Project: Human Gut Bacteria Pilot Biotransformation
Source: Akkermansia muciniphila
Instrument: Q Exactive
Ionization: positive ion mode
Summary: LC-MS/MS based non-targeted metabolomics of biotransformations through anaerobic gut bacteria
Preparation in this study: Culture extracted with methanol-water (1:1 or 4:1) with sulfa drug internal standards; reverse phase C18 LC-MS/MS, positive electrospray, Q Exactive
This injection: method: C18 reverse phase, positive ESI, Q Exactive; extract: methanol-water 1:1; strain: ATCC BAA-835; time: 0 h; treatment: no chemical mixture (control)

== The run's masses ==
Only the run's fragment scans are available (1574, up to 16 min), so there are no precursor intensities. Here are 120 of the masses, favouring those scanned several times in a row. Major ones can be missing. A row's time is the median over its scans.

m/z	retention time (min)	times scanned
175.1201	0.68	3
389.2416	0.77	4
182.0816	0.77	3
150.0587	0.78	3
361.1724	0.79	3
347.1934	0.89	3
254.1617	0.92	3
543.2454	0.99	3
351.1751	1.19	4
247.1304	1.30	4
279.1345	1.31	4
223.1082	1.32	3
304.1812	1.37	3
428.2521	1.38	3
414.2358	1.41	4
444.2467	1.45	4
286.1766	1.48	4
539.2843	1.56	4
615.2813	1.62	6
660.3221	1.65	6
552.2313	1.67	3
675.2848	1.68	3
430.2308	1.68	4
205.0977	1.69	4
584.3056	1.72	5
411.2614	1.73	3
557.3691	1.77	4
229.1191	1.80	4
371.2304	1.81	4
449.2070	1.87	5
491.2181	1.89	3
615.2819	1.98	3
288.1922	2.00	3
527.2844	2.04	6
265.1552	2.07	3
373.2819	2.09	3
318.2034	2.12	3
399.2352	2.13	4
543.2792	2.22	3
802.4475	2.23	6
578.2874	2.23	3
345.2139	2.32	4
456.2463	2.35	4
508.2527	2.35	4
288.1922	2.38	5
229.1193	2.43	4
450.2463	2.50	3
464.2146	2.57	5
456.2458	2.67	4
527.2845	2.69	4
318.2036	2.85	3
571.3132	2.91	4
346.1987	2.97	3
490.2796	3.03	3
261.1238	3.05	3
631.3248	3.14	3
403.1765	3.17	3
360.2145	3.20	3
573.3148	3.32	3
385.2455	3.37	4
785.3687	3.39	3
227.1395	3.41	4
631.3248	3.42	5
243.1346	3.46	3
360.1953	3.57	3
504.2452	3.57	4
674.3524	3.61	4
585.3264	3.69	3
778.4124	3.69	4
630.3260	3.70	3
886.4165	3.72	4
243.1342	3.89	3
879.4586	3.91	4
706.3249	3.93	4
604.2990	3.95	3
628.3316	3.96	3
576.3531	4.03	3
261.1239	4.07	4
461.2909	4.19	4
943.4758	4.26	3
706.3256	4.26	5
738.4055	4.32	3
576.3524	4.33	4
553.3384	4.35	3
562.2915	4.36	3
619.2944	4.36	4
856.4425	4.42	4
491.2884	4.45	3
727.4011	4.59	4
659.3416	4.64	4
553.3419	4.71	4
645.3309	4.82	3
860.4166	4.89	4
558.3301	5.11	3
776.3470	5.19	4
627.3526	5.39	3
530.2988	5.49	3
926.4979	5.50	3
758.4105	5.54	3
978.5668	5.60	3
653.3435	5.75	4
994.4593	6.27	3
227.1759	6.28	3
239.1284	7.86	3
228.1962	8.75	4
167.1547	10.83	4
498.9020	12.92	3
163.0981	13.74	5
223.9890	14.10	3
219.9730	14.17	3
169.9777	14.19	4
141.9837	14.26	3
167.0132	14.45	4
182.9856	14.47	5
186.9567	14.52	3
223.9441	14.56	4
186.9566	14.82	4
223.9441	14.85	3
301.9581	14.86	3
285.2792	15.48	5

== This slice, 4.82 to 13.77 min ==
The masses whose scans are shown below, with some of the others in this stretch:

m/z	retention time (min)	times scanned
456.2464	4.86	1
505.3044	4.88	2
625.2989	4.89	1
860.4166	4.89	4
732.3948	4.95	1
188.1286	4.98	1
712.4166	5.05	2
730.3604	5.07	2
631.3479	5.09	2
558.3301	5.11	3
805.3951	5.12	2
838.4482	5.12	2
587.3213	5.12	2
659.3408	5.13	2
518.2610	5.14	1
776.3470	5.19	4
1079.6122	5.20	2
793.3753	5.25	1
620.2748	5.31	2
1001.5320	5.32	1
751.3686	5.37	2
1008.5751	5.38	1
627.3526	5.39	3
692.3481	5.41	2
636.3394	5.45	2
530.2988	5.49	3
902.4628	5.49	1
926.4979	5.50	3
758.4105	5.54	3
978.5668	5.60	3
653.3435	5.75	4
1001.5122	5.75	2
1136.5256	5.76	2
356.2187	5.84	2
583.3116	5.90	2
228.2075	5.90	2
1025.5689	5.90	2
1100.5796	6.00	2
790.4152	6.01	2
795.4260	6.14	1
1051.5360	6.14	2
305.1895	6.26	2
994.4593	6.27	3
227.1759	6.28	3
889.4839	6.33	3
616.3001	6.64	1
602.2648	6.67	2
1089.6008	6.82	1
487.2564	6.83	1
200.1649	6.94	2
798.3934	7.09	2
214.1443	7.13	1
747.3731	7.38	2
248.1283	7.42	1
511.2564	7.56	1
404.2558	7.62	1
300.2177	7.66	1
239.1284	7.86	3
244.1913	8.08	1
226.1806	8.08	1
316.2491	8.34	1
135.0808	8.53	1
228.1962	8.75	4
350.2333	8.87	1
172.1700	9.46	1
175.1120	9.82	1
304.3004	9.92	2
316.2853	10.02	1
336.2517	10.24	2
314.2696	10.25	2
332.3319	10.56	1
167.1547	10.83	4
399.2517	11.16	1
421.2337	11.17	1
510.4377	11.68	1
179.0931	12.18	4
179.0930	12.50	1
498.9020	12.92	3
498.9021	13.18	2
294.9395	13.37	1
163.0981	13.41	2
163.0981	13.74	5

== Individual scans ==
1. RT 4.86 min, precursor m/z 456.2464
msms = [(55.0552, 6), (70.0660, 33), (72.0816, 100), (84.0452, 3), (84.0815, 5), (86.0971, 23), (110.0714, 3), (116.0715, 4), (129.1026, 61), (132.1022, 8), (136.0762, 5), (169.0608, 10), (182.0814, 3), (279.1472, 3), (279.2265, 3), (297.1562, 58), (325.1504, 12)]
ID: Ion C20H34N5O7+, likely [M+H]+ of C20H33N5O7; structure open. Estimated probability 0.75.
Assigned peaks: m/z 325.1504 C14H21N4O5+; m/z 297.1562 C13H21N4O4+; m/z 169.0608 C7H9N2O3+; m/z 136.0762 C8H10NO+; m/z 132.1022 C6H14NO2+; m/z 129.1026 C6H13N2O+; m/z 116.0715 C5H10NO2+; m/z 86.0971 C5H12N+; m/z 84.0815 C5H10N+; m/z 72.0816 C4H10N+; m/z 70.0660 C4H8N+; m/z 55.0552 C4H7+

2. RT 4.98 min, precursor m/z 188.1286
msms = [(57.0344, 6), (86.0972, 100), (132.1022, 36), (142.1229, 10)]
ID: Ion C9H18NO3+, likely [M+H]+ of C9H17NO3; structure open. Estimated probability 0.98. Class: Carboxylic acids and derivatives.
Assigned peaks: m/z 142.1229 C8H16NO+ (loss of CH2O2); m/z 132.1022 C6H14NO2+ (loss of C3H4O); m/z 86.0972 C5H12N+; m/z 57.0344 C3H5O+
Structure candidates for C9H17NO3 [M+H]+, most likely first: 4-methyl-2-(propanoylamino)pentanoic acid, CCC(=O)NC(CC(C)C)C(=O)O: 0.22; not listed: 0.78

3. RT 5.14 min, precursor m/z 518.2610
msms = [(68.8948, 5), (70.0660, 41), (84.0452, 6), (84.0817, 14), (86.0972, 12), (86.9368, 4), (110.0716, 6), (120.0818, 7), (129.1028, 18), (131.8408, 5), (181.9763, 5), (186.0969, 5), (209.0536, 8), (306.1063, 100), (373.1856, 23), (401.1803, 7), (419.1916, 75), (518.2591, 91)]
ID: Ion C23H37N5NaO7+, likely [M+Na]+ of C23H37N5O7; structure open. Estimated probability 0.93. Class: Polypeptides.
Assigned peaks: m/z 518.2591 C23H37N5NaO7+ precursor; m/z 419.1916 C18H28N4NaO6+ (loss of C5H9NO); m/z 401.1803 C18H26N4NaO5+; m/z 373.1856 C17H26N4NaO4+; m/z 209.0536 C7H10N2NaO4+; m/z 129.1028 C6H13N2O+; m/z 120.0818 C8H10N+; m/z 110.0716 C5H8N3+; m/z 86.0972 C5H12N+; m/z 84.0817 C5H10N+; m/z 84.0452 C4H6NO+; m/z 70.0660 C4H8N+
Structure candidates for C23H37N5O7 [M+Na]+, most likely first: CCC(C)C(NC(=O)C1CCCN1C(=O)CNC(=O)C1CCC(=O)N1)C(=O)NC(C(=O)O)C(C)C (in silico): 0.15; CC(C)CC(NC(=O)C1CCCN1C(=O)CNC(=O)C1CCC(=O)N1)C(=O)NC(C(=O)O)C(C)C (in silico): 0.07; not listed: 0.78

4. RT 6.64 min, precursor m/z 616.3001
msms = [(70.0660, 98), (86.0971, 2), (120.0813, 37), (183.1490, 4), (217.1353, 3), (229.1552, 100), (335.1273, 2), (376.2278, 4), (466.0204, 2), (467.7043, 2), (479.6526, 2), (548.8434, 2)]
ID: Ion C30H42N5O9+, likely [M+H]+ of C30H41N5O9; structure open. Estimated probability 0.97.
Assigned peaks: m/z 376.2278 C25H30NO2+; m/z 229.1552 C11H21N2O3+; m/z 183.1490 C10H19N2O+; m/z 120.0813 C8H10N+; m/z 70.0660 C4H8N+
Structure candidates for C30H41N5O9 [M+H]+, most likely first: CCC(C)C(NC(=O)C1CCCN1C(=O)C(Cc1ccccc1)NC(=O)C(CCC(=O)O)NC(=O)C1CCC(=O)N1)C(=O)O (in silico): 0.12; CC(C)CC(NC(=O)C1CCCN1C(=O)C(Cc1ccccc1)NC(=O)C(CCC(=O)O)NC(=O)C1CCC(=O)N1)C(=O)O (in silico): 0.09; not listed: 0.79

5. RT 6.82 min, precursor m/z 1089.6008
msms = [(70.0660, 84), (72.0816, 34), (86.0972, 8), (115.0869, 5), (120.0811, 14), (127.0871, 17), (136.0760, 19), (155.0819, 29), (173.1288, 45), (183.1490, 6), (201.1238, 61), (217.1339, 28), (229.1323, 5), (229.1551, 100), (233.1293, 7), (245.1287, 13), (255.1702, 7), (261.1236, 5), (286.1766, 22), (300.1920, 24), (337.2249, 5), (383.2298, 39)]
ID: Ion C55H81N10O13+, likely [M+H]+ of C55H80N10O13; structure open. Estimated probability 0.96.
Assigned peaks: m/z 337.2249 C17H29N4O3+; m/z 300.1920 C14H26N3O4+; m/z 286.1766 C13H24N3O4+; m/z 261.1236 C14H17N2O3+; m/z 255.1702 C13H23N2O3+; m/z 245.1287 C14H17N2O2+; m/z 233.1293 C13H17N2O2+; m/z 229.1551 C11H21N2O3+; m/z 217.1339 C13H17N2O+; m/z 201.1238 C9H17N2O3+; m/z 183.1490 C10H19N2O+; m/z 173.1288 C8H17N2O2+; m/z 155.0819 C7H11N2O2+; m/z 136.0760 C8H10NO+; m/z 127.0871 C6H11N2O+; m/z 120.0811 C8H10N+; m/z 115.0869 C5H11N2O+; m/z 86.0972 C5H12N+; m/z 72.0816 C4H10N+; m/z 70.0660 C4H8N+
Structure candidates for C55H80N10O13 [M+H]+, most likely first: CCC(C)C(NC(=O)C1CCCN1C(=O)CNC(=O)C1CCCN1C(=O)C(Cc1ccccc1)NC(=O)C1CCCN1C(=O)C(Cc1ccc(O)cc1)NC(=O)C(NC(=O)C(CC(C)C)NC(=O)C(N)CO)C(C)C)C(=O)O: 0.49; not listed: 0.51

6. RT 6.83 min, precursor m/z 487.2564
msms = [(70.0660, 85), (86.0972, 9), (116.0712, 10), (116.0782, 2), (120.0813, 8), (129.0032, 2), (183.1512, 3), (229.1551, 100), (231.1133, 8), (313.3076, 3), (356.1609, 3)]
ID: Composition C25H35N4O6+; not identified further. Estimated probability 0.99.
Assigned peaks: m/z 231.1133 C13H15N2O2+; m/z 229.1551 C11H21N2O3+; m/z 120.0813 C8H10N+; m/z 116.0712 C5H10NO2+; m/z 86.0972 C5H12N+; m/z 70.0660 C4H8N+

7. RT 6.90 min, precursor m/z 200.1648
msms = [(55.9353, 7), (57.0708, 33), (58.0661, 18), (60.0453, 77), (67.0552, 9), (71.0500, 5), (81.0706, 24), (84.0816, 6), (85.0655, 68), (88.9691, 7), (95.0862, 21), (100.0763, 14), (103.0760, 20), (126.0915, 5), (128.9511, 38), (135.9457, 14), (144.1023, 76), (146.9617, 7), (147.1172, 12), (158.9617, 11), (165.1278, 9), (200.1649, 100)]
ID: Composition C11H22NO2+; not identified further. Estimated probability 0.98.
Assigned peaks: m/z 200.1649 C11H22NO2+ precursor; m/z 165.1278 C11H17O+ (loss of H2O + NH3); m/z 147.1172 C11H15+ (loss of 2 H2O + NH3); m/z 144.1023 C7H14NO2+ (loss of C4H8); m/z 126.0915 C7H12NO+ (loss of C4H10O); m/z 103.0760 C5H11O2+ (loss of C6H11N); m/z 100.0763 C5H10NO+; m/z 95.0862 C7H11+; m/z 85.0655 C5H9O+; m/z 84.0816 C5H10N+; m/z 81.0706 C6H9+; m/z 71.0500 C4H7O+; m/z 67.0552 C5H7+; m/z 60.0453 C2H6NO+; m/z 58.0661 C3H8N+; m/z 57.0708 C4H9+

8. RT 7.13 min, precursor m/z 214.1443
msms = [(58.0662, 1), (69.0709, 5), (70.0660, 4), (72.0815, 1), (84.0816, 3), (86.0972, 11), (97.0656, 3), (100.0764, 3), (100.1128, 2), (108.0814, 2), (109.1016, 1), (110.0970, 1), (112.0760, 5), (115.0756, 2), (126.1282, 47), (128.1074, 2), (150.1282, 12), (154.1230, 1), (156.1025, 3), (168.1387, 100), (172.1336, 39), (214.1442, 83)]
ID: Ion C11H20NO3+, likely [M+H]+ of C11H19NO3; structure open. Estimated probability 0.98. Class: Carboxylic acids and derivatives.
Assigned peaks: m/z 214.1442 C11H20NO3+ precursor; m/z 172.1336 C9H18NO2+ (loss of C2H2O); m/z 168.1387 C10H18NO+ (loss of CH2O2); m/z 150.1282 C10H16N+ (loss of CH2O2 + H2O); m/z 126.1282 C8H16N+ (loss of C3H4O3); m/z 112.0760 C6H10NO+; m/z 86.0972 C5H12N+; m/z 69.0709 C5H9+
Structure candidates for C11H19NO3 [M+H]+, most likely first: 4-methyl-2-[[(Z)-4-oxopent-2-en-2-yl]amino]pentanoic acid, CC(=O)C=C(C)NC(CC(C)C)C(=O)O: 0.30; CCC(C)C(NC(C)=CC(C)=O)C(=O)O (in silico): 0.03; not listed: 0.67

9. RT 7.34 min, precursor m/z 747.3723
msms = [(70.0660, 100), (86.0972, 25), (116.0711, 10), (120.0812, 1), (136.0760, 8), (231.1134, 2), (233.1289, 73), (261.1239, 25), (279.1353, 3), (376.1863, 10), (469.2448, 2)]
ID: Composition C39H51N6O9+; not identified further. Estimated probability 0.98. Class: Polypeptides.
Assigned peaks: m/z 261.1239 C14H17N2O3+; m/z 233.1289 C13H17N2O2+; m/z 136.0760 C8H10NO+; m/z 116.0711 C5H10NO2+; m/z 86.0972 C5H12N+; m/z 70.0660 C4H8N+

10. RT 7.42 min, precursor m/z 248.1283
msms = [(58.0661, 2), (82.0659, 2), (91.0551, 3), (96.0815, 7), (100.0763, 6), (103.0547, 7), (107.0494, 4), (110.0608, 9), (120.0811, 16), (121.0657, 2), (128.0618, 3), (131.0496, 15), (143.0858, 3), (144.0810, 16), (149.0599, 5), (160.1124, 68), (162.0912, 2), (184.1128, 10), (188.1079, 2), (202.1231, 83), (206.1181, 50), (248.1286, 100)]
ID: Ion C14H18NO3+, likely [M+H]+ of C14H17NO3; structure open. Estimated probability 0.99. Class: Carboxylic acids and derivatives.
Assigned peaks: m/z 248.1286 C14H18NO3+ precursor; m/z 206.1181 C12H16NO2+ (loss of C2H2O); m/z 202.1231 C13H16NO+ (loss of CH2O2); m/z 184.1128 C13H14N+ (loss of CH2O2 + H2O); m/z 160.1124 C11H14N+ (loss of C3H4O3); m/z 149.0599 C9H9O2+ (loss of C5H9NO); m/z 144.0810 C10H10N+; m/z 143.0858 C11H11+; m/z 131.0496 C9H7O+; m/z 120.0811 C8H10N+; m/z 110.0608 C6H8NO+; m/z 107.0494 C7H7O+; m/z 103.0547 C8H7+; m/z 100.0763 C5H10NO+; m/z 96.0815 C6H10N+
Structure candidates for C14H17NO3 [M+H]+, most likely first: 2-(4-oxopent-2-en-2-ylamino)-3-phenylpropanoic acid, CC(=O)C=C(C)NC(Cc1ccccc1)C(=O)O: 0.44; not listed: 0.56

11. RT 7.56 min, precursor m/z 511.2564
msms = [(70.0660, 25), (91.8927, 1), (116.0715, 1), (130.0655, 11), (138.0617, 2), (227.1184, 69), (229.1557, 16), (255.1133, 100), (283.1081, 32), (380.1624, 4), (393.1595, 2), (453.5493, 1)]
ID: Ion C27H35N4O6+, likely [M+H]+ of C27H34N4O6; structure open. Estimated probability 0.96.
Assigned peaks: m/z 380.1624 C21H22N3O4+; m/z 283.1081 C16H15N2O3+; m/z 255.1133 C15H15N2O2+; m/z 229.1557 C11H21N2O3+; m/z 227.1184 C14H15N2O+; m/z 130.0655 C9H8N+; m/z 70.0660 C4H8N+

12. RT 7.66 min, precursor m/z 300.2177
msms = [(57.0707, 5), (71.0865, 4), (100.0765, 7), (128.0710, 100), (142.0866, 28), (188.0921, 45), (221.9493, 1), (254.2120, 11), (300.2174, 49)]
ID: Ion C16H30NO4+, likely [M+H]+ of C16H29NO4; structure open. Estimated probability 0.99. Class: Carboxylic acids and derivatives.
Assigned peaks: m/z 300.2174 C16H30NO4+ precursor; m/z 254.2120 C15H28NO2+ (loss of CH2O2); m/z 188.0921 C8H14NO4+; m/z 142.0866 C7H12NO2+; m/z 128.0710 C6H10NO2+; m/z 100.0765 C5H10NO+; m/z 71.0865 C5H11+; m/z 57.0707 C4H9+
Structure candidates for C16H29NO4 [M+H]+, most likely first: 4-(2-ethylhexoxy)-4-oxo-2-pyrrolidin-1-ylbutanoic acid, CCCCC(CC)COC(=O)CC(C(=O)O)N1CCCC1: 0.22; CCCCC(CC)COC(=O)CCN1CCCC1C(=O)O (in silico): 0.08; not listed: 0.70

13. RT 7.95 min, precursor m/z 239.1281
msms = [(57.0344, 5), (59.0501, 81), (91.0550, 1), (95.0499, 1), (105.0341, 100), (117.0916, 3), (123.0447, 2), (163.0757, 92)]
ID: Ion C13H19O4+, likely [M+H]+ of C13H18O4; structure open. Estimated probability 0.98.
Assigned peaks: m/z 163.0757 C10H11O2+ (loss of C3H8O2); m/z 105.0341 C7H5O+; m/z 59.0501 C3H7O+; m/z 57.0344 C3H5O+
Structure candidates for C13H18O4 [M+H]+, most likely first: 2-[2-(2-methoxyethoxy)ethoxy]-1-phenylethanone, COCCOCCOCC(=O)c1ccccc1: 0.14; 1-(2-hydroxypropoxy)propan-2-yl benzoate, CC(O)COCC(C)OC(=O)c1ccccc1: 0.09; not listed: 0.77

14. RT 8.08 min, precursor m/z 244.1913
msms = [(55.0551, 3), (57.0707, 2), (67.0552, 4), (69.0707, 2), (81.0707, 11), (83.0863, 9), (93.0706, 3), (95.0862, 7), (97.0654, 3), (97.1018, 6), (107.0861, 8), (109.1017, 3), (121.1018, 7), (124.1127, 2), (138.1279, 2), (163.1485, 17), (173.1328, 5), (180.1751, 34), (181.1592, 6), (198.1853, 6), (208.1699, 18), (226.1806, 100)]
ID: Ion C13H26NO3+, likely [M+H]+ of C13H25NO3; structure open. Estimated probability 0.99. Class: Fatty Acyls.
Assigned peaks: m/z 226.1806 C13H24NO2+ (loss of H2O); m/z 208.1699 C13H22NO+ (loss of 2 H2O); m/z 198.1853 C12H24NO+ (loss of CH2O2); m/z 181.1592 C12H21O+ (loss of CH5NO2); m/z 180.1751 C12H22N+ (loss of CH2O2 + H2O); m/z 173.1328 C13H17+; m/z 163.1485 C12H19+; m/z 121.1018 C9H13+; m/z 107.0861 C8H11+; m/z 97.1018 C7H13+; m/z 95.0862 C7H11+; m/z 83.0863 C6H11+; m/z 81.0707 C6H9+
Structure candidates for C13H25NO3 [M+H]+, most likely first: 13-amino-13-oxotridecanoic acid, NC(=O)CCCCCCCCCCCC(=O)O (in silico): 0.21; not listed: 0.79

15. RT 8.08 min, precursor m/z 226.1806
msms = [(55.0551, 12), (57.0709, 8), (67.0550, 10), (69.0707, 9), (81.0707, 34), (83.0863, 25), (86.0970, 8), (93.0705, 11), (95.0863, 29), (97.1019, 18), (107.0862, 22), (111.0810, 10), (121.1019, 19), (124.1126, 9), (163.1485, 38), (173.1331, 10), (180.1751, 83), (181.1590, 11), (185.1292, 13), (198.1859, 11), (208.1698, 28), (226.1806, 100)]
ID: Comes out with scan 14, and together they fit one molecule, C13H25NO3, as [M+H]+ there and [M+H-H2O]+ here. The ion is then C13H24NO2+.
Assigned peaks: m/z 226.1806 C13H24NO2+ precursor; m/z 181.1590 C12H21O+ (loss of CH3NO); m/z 180.1751 C12H22N+ (loss of CH2O2); m/z 163.1485 C12H19+ (loss of CH5NO2); m/z 124.1126 C8H14N+; m/z 121.1019 C9H13+; m/z 111.0810 C7H11O+; m/z 107.0862 C8H11+; m/z 97.1019 C7H13+; m/z 95.0863 C7H11+; m/z 93.0705 C7H9+; m/z 83.0863 C6H11+; m/z 81.0707 C6H9+; m/z 69.0707 C5H9+; m/z 67.0550 C5H7+; m/z 57.0709 C4H9+; m/z 55.0551 C4H7+

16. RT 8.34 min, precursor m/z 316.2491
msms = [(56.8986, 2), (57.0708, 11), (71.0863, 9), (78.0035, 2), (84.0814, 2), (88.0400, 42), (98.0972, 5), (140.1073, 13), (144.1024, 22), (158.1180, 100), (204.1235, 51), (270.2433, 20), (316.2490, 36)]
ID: Composition C17H34NO4+; not identified further. Estimated probability 1.00. Class: Carboxylic acids and derivatives.
Assigned peaks: m/z 316.2490 C17H34NO4+ precursor; m/z 270.2433 C16H32NO2+ (loss of CH2O2); m/z 204.1235 C9H18NO4+; m/z 158.1180 C8H16NO2+; m/z 144.1024 C7H14NO2+; m/z 140.1073 C8H14NO+; m/z 98.0972 C6H12N+; m/z 88.0400 C3H6NO2+; m/z 71.0863 C5H11+; m/z 57.0708 C4H9+

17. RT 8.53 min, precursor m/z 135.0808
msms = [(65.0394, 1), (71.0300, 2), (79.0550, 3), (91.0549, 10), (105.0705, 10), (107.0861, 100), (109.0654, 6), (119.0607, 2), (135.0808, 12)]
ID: Composition C9H11O+; not identified further. Estimated probability 1.00. Class: Benzene and substituted derivatives.
Assigned peaks: m/z 135.0808 C9H11O+ precursor; m/z 109.0654 C7H9O+ (loss of C2H2); m/z 107.0861 C8H11+ (loss of CO); m/z 105.0705 C8H9+ (loss of CH2O); m/z 91.0549 C7H7+ (loss of C2H4O)

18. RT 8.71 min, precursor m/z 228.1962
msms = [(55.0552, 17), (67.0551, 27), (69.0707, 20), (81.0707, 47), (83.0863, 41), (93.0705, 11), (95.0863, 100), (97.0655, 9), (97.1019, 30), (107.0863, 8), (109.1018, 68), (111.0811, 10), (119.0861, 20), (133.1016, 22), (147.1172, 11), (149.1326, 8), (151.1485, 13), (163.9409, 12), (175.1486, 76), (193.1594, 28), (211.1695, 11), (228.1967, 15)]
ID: Composition C13H26NO2+; not identified further. Estimated probability 1.00. Class: Fatty Acyls.
Assigned peaks: m/z 228.1967 C13H26NO2+ precursor; m/z 211.1695 C13H23O2+ (loss of NH3); m/z 193.1594 C13H21O+ (loss of H2O + NH3); m/z 175.1486 C13H19+ (loss of 2 H2O + NH3); m/z 151.1485 C11H19+ (loss of C2H7NO2); m/z 149.1326 C11H17+; m/z 147.1172 C11H15+; m/z 133.1016 C10H13+; m/z 119.0861 C9H11+; m/z 111.0811 C7H11O+; m/z 109.1018 C8H13+; m/z 107.0863 C8H11+; m/z 97.1019 C7H13+; m/z 97.0655 C6H9O+; m/z 95.0863 C7H11+; m/z 93.0705 C7H9+; m/z 83.0863 C6H11+; m/z 81.0707 C6H9+; m/z 69.0707 C5H9+; m/z 67.0551 C5H7+; m/z 55.0552 C4H7+

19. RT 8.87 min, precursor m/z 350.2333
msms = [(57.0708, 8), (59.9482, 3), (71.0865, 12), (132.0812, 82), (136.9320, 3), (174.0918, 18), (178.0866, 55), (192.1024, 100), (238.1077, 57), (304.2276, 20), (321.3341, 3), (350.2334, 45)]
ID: Ion C20H32NO4+, likely [M+H]+ of C20H31NO4; structure open. Estimated probability 1.00. Class: Carboxylic acids and derivatives.
Assigned peaks: m/z 350.2334 C20H32NO4+ precursor; m/z 304.2276 C19H30NO2+ (loss of CH2O2); m/z 238.1077 C12H16NO4+; m/z 192.1024 C11H14NO2+; m/z 178.0866 C10H12NO2+; m/z 174.0918 C11H12NO+; m/z 132.0812 C9H10N+; m/z 71.0865 C5H11+; m/z 57.0708 C4H9+
Structure candidates for C20H31NO4 [M+H]+, most likely first: CCCCC(CC)COC(=O)CCNC(Cc1ccccc1)C(=O)O (in silico): 0.16; not listed: 0.84

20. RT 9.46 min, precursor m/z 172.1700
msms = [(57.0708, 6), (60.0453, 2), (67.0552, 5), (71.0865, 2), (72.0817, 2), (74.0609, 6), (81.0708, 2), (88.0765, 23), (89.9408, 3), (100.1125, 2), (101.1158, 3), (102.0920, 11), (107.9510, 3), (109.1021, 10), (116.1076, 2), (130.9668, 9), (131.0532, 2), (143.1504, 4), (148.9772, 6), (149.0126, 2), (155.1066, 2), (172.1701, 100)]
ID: Ion C10H22NO+, likely [M+H]+ of C10H21NO; structure open. Estimated probability 0.93.
Assigned peaks: m/z 172.1701 C10H22NO+ precursor; m/z 116.1076 C6H14NO+ (loss of C4H8); m/z 109.1021 C8H13+; m/z 102.0920 C5H12NO+ (loss of C5H10); m/z 100.1125 C6H14N+ (loss of C4H8O); m/z 88.0765 C4H10NO+ (loss of C6H12); m/z 81.0708 C6H9+; m/z 74.0609 C3H8NO+ (loss of C7H14); m/z 72.0817 C4H10N+; m/z 71.0865 C5H11+; m/z 67.0552 C5H7+; m/z 60.0453 C2H6NO+; m/z 57.0708 C4H9+
Structure candidates for C10H21NO [M+H]+, most likely first: Decanamide, CCCCCCCCCC(N)=O: 0.12; N,N-Dimethyloctanamide, CCCCCCCC(=O)N(C)C: 0.07; not listed: 0.81

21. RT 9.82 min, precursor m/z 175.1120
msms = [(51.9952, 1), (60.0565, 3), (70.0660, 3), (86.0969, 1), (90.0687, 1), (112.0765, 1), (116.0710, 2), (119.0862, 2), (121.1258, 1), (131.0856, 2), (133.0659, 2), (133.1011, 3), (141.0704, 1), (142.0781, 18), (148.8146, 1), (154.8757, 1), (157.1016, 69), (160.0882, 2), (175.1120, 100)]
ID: Composition C12H15O+; not identified further. Estimated probability 0.96.
Assigned peaks: m/z 175.1120 C12H15O+ precursor; m/z 157.1016 C12H13+ (loss of H2O); m/z 142.0781 C11H10+•; m/z 133.1011 C10H13+ (loss of C2H2O)

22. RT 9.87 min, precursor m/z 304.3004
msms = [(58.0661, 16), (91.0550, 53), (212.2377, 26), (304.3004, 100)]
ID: Benzododecinium, CCCCCCCCCCCC[N+](C)(C)Cc1ccccc1 or a close isomer (C21H38N, [M]+). Estimated probability 0.97. Class: Benzene and substituted derivatives.
Assigned peaks: m/z 304.3004 C21H38N+ precursor; m/z 212.2377 C14H30N+ (loss of C7H8); m/z 91.0550 C7H7+; m/z 58.0661 C3H8N+

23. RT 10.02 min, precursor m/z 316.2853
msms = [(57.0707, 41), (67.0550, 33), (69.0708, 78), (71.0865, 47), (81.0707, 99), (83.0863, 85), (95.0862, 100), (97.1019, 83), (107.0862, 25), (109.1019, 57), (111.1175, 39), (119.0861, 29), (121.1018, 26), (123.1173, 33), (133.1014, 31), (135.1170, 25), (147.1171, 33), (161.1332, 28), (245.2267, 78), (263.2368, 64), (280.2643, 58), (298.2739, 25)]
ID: Composition C18H38NO3+; not identified further. Estimated probability 1.00.
Assigned peaks: m/z 298.2739 C18H36NO2+ (loss of H2O); m/z 280.2643 C18H34NO+ (loss of 2 H2O); m/z 263.2368 C18H31O+ (loss of 2 H2O + NH3); m/z 245.2267 C18H29+; m/z 161.1332 C12H17+; m/z 147.1171 C11H15+; m/z 135.1170 C10H15+; m/z 133.1014 C10H13+; m/z 123.1173 C9H15+; m/z 121.1018 C9H13+; m/z 119.0861 C9H11+; m/z 111.1175 C8H15+; m/z 109.1019 C8H13+; m/z 107.0862 C8H11+; m/z 97.1019 C7H13+; m/z 95.0862 C7H11+; m/z 83.0863 C6H11+; m/z 81.0707 C6H9+; m/z 71.0865 C5H11+; m/z 69.0708 C5H9+; m/z 67.0550 C5H7+; m/z 57.0707 C4H9+

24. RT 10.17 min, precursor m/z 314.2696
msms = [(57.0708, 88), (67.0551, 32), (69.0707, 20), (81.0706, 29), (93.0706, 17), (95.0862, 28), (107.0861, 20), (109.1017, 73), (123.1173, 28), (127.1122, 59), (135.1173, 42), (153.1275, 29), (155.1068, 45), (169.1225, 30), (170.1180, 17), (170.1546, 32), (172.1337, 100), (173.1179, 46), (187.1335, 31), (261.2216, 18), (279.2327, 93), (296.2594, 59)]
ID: Composition C18H36NO3+; not identified further. Estimated probability 1.00. Class: Fatty Acyls.
Assigned peaks: m/z 296.2594 C18H34NO2+ (loss of H2O); m/z 279.2327 C18H31O2+ (loss of H2O + NH3); m/z 261.2216 C18H29O+ (loss of 2 H2O + NH3); m/z 187.1335 C10H19O3+; m/z 173.1179 C9H17O3+; m/z 172.1337 C9H18NO2+; m/z 170.1546 C10H20NO+; m/z 170.1180 C9H16NO2+; m/z 169.1225 C10H17O2+; m/z 155.1068 C9H15O2+; m/z 153.1275 C10H17O+; m/z 135.1173 C10H15+; m/z 127.1122 C8H15O+; m/z 123.1173 C9H15+; m/z 109.1017 C8H13+; m/z 107.0861 C8H11+; m/z 95.0862 C7H11+; m/z 93.0706 C7H9+; m/z 81.0706 C6H9+; m/z 69.0707 C5H9+; m/z 67.0551 C5H7+; m/z 57.0708 C4H9+

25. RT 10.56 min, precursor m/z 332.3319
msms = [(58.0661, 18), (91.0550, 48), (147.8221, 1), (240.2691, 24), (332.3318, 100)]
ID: Benzyl-dimethyl-tetradecylammonium, CCCCCCCCCCCCCC[N+](C)(C)Cc1ccccc1 or a close isomer (C23H42N, [M]+). Estimated probability 0.97. Class: Benzene and substituted derivatives.
Assigned peaks: m/z 332.3318 C23H42N+ precursor; m/z 240.2691 C16H34N+ (loss of C7H8); m/z 91.0550 C7H7+; m/z 58.0661 C3H8N+

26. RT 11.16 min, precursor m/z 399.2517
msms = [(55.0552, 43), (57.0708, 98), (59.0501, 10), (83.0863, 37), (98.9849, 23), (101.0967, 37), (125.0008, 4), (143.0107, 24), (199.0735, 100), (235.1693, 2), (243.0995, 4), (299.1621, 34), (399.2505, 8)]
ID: Best structure, with high confidence: Tri(butoxyethyl)phosphate, CCCCOCCOP(=O)(OCCOCCCC)OCCOCCCC (C18H39O7P, [M+H]+). Estimated probability 0.97. Class: Organic phosphoric acids and derivatives.
Assigned peaks: m/z 399.2505 C18H40O7P+ precursor; m/z 299.1621 C12H28O6P+; m/z 199.0735 C6H16O5P+; m/z 143.0107 C2H8O5P+; m/z 125.0008 C2H6O4P+; m/z 101.0967 C6H13O+; m/z 98.9849 H4O4P+; m/z 83.0863 C6H11+; m/z 59.0501 C3H7O+; m/z 57.0708 C4H9+; m/z 55.0552 C4H7+
Structure candidates for C18H39O7P [M+H]+, most likely first: Tri(butoxyethyl)phosphate, CCCCOCCOP(=O)(OCCOCCCC)OCCOCCCC: 0.97; not listed: 0.03

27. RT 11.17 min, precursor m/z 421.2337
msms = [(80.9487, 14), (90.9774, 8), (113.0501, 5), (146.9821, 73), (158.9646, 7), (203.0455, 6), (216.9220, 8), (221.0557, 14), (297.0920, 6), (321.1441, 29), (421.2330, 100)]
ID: Appears at about the same time as scan 26, and the two masses fit one molecule, C18H39O7P, as [M+H]+ there and [M+Na]+ here. That would make the ion C18H39NaO7P+.
Assigned peaks: m/z 421.2330 C18H39NaO7P+ precursor; m/z 321.1441 C12H27NaO6P+; m/z 221.0557 C6H15NaO5P+; m/z 203.0455 C6H13NaO4P+; m/z 146.9821 C2H5NaO4P+
Structure candidates for C18H39O7P [M+Na]+, most likely first: Tri(butoxyethyl)phosphate, CCCCOCCOP(=O)(OCCOCCCC)OCCOCCCC: 0.17; not listed: 0.83

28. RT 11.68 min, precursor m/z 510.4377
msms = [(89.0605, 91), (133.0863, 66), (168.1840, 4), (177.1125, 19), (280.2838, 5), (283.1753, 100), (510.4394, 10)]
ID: Ion C27H60NO7+, likely [M+NH4]+ of C27H56O7; structure open. Estimated probability 0.96.
Assigned peaks: m/z 510.4394 C27H60NO7+ precursor; m/z 283.1753 C12H27O7+
Structure candidates for C27H56O7 [M+NH4]+, most likely first: CCCCCCCCCCCCCCCOCCOCCOCCOCCOCCOCCO: 0.36; CCCCCCCCCCCCCC(C)OCCOCCOCCOCCOCCOCCO (in silico): 0.07; not listed: 0.57

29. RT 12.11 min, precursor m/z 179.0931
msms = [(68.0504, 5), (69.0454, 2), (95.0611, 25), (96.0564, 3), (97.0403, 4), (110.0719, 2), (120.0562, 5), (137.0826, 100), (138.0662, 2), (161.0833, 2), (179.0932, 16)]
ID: Composition C8H11N4O+; not identified further. Estimated probability 1.00.
Assigned peaks: m/z 179.0932 C8H11N4O+ precursor; m/z 137.0826 C6H9N4+ (loss of C2H2O); m/z 120.0562 C6H6N3+ (loss of C2H5NO); m/z 95.0611 C5H7N2+ (loss of C3H4N2O); m/z 68.0504 C4H6N+

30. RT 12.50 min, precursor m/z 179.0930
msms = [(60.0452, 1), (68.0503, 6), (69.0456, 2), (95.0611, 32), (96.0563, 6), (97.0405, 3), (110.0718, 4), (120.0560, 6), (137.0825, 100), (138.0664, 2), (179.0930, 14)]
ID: Composition C8H11N4O+; not identified further. Estimated probability 1.00.
Assigned peaks: m/z 179.0930 C8H11N4O+ precursor; m/z 137.0825 C6H9N4+ (loss of C2H2O); m/z 120.0560 C6H6N3+ (loss of C2H5NO); m/z 110.0718 C5H8N3+ (loss of C3H3NO); m/z 96.0563 C4H6N3+ (loss of C4H5NO); m/z 95.0611 C5H7N2+ (loss of C3H4N2O); m/z 68.0503 C4H6N+

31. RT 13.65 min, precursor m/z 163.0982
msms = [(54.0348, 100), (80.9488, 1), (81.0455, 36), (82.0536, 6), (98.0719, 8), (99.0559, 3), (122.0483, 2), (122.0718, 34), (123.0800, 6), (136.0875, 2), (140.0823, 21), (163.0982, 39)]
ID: Composition C8H11N4+; not identified further. Estimated probability 1.00.
Assigned peaks: m/z 163.0982 C8H11N4+ precursor; m/z 122.0718 C6H8N3+ (loss of C2H3N); m/z 98.0719 C4H8N3+ (loss of C4H3N); m/z 81.0455 C4H5N2+ (loss of C4H6N2); m/z 54.0348 C3H4N+

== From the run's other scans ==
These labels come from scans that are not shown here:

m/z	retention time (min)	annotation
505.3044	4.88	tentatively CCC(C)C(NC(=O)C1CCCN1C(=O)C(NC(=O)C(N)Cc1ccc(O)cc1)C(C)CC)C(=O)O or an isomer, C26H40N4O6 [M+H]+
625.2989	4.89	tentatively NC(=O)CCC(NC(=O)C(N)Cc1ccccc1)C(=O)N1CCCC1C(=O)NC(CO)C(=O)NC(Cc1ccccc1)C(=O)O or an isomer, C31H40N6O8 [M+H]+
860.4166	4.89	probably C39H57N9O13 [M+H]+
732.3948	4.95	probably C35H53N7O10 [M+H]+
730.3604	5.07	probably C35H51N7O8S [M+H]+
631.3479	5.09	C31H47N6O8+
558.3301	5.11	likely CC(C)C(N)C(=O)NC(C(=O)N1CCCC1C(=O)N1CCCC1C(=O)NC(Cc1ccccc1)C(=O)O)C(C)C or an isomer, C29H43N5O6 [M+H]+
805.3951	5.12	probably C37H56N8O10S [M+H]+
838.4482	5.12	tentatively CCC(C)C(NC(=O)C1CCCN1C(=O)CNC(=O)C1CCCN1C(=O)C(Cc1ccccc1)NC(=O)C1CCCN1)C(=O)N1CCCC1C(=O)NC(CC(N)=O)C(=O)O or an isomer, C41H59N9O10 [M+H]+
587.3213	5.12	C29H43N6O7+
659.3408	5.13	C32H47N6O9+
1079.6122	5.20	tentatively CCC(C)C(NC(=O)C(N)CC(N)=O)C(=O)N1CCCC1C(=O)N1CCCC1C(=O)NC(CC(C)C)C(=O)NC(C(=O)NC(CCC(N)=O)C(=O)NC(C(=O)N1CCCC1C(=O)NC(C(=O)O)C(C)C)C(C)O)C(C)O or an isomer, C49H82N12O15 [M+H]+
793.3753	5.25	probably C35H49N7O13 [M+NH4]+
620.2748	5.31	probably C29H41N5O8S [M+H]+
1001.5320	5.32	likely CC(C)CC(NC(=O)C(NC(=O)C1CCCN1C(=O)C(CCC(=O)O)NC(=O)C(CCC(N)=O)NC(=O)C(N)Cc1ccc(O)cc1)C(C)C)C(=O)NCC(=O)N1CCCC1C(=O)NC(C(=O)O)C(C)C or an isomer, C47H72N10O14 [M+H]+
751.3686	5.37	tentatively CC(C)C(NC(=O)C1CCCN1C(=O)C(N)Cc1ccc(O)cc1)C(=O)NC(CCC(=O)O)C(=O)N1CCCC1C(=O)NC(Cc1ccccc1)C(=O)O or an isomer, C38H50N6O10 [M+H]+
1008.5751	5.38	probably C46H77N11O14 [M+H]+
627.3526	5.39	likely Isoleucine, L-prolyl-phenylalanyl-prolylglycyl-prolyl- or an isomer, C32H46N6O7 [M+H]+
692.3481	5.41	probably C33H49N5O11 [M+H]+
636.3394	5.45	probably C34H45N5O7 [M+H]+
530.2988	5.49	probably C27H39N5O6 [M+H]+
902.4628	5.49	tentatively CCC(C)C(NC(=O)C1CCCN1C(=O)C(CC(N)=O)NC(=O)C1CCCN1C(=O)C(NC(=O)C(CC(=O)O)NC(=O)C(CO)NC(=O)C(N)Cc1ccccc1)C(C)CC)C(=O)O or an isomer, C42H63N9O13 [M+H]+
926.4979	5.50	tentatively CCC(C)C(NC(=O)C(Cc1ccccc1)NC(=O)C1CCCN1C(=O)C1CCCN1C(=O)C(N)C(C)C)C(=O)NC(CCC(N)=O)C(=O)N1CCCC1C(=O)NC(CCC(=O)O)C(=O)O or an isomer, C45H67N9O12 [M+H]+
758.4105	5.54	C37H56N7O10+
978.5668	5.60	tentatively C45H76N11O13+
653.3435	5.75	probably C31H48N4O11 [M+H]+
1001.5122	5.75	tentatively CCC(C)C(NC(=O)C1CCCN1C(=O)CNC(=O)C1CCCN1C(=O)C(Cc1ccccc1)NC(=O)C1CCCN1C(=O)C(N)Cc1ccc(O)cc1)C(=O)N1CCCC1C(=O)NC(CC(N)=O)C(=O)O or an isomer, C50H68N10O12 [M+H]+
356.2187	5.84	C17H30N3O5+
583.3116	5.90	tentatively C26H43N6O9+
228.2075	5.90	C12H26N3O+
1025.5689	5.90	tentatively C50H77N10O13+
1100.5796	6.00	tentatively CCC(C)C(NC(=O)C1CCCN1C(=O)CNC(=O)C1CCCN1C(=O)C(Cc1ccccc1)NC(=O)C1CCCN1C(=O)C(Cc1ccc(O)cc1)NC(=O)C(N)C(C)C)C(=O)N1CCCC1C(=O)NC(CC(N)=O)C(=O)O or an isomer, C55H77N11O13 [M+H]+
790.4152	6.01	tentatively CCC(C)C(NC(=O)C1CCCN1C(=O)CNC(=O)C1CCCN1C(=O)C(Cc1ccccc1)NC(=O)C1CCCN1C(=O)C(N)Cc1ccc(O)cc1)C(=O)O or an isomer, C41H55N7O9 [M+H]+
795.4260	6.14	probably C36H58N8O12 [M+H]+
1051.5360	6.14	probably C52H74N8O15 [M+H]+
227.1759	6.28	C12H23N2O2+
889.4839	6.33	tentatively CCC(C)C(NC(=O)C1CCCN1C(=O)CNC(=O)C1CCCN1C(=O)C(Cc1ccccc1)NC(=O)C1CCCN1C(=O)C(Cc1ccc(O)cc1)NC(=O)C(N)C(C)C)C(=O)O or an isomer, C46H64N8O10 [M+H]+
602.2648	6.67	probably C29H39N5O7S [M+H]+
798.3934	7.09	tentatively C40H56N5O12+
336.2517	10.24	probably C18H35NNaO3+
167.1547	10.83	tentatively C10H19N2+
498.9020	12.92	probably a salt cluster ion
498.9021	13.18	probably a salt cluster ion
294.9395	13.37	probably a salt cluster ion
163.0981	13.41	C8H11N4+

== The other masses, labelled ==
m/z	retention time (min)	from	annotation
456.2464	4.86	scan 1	probably C20H33N5O7 [M+H]+
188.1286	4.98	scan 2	probably C9H17NO3 [M+H]+
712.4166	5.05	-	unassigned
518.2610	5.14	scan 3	probably C23H37N5O7 [M+Na]+
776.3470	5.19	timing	probably [M+H]+ of the molecule that gives 793.3753 (C35H49N7O13)
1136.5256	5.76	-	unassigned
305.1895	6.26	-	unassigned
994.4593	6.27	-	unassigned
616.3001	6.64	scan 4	probably C30H41N5O9 [M+H]+
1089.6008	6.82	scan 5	probably C55H80N10O13 [M+H]+
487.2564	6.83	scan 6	C25H35N4O6+
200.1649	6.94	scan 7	C11H22NO2+
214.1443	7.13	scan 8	probably C11H19NO3 [M+H]+
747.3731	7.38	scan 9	C39H51N6O9+
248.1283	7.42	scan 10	probably C14H17NO3 [M+H]+
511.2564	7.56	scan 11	probably C27H34N4O6 [M+H]+
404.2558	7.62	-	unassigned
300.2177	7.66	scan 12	probably C16H29NO4 [M+H]+
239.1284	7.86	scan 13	probably C13H18O4 [M+H]+
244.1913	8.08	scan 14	probably C13H25NO3 [M+H]+
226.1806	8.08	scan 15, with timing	probably [M+H-H2O]+ of the molecule that gives 244.1913 (C13H25NO3)
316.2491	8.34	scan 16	C17H34NO4+
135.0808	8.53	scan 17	C9H11O+
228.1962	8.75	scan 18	C13H26NO2+
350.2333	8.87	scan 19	probably C20H31NO4 [M+H]+
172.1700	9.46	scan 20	probably C10H21NO [M+H]+
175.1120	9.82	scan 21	C12H15O+
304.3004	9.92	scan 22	Benzododecinium or an isomer, C21H38N [M]+, usually a lab contaminant
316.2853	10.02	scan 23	C18H38NO3+
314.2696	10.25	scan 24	C18H36NO3+
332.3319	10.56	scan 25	Benzyl-dimethyl-tetradecylammonium or an isomer, C23H42N [M]+, usually a lab contaminant
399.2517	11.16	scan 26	Tri(butoxyethyl)phosphate, C18H39O7P [M+H]+, usually a lab contaminant
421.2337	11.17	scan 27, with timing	probably [M+Na]+ of the molecule that gives 399.2517 (Tri(butoxyethyl)phosphate), usually a lab contaminant
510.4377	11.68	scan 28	probably C27H56O7 [M+NH4]+
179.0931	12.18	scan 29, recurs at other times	C8H11N4O+ (perhaps background, or a peak's tail)
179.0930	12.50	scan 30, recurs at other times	C8H11N4O+ (perhaps background, or a peak's tail)
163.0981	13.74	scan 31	C8H11N4+

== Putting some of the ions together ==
- At 5.25 min, 2 masses probably come from one molecule, C35H49N7O13: 793.3753 [M+NH4]+ and 776.3470 [M+H]+.
- At 8.08 min, 2 masses probably come from one molecule, C13H25NO3: 244.1913 [M+H]+ and 226.1806 [M+H-H2O]+.
- At 11.16 min, 2 masses probably come from one molecule, Tri(butoxyethyl)phosphate (C18H39O7P), usually a lab contaminant: 399.2517 [M+H]+ and 421.2337 [M+Na]+.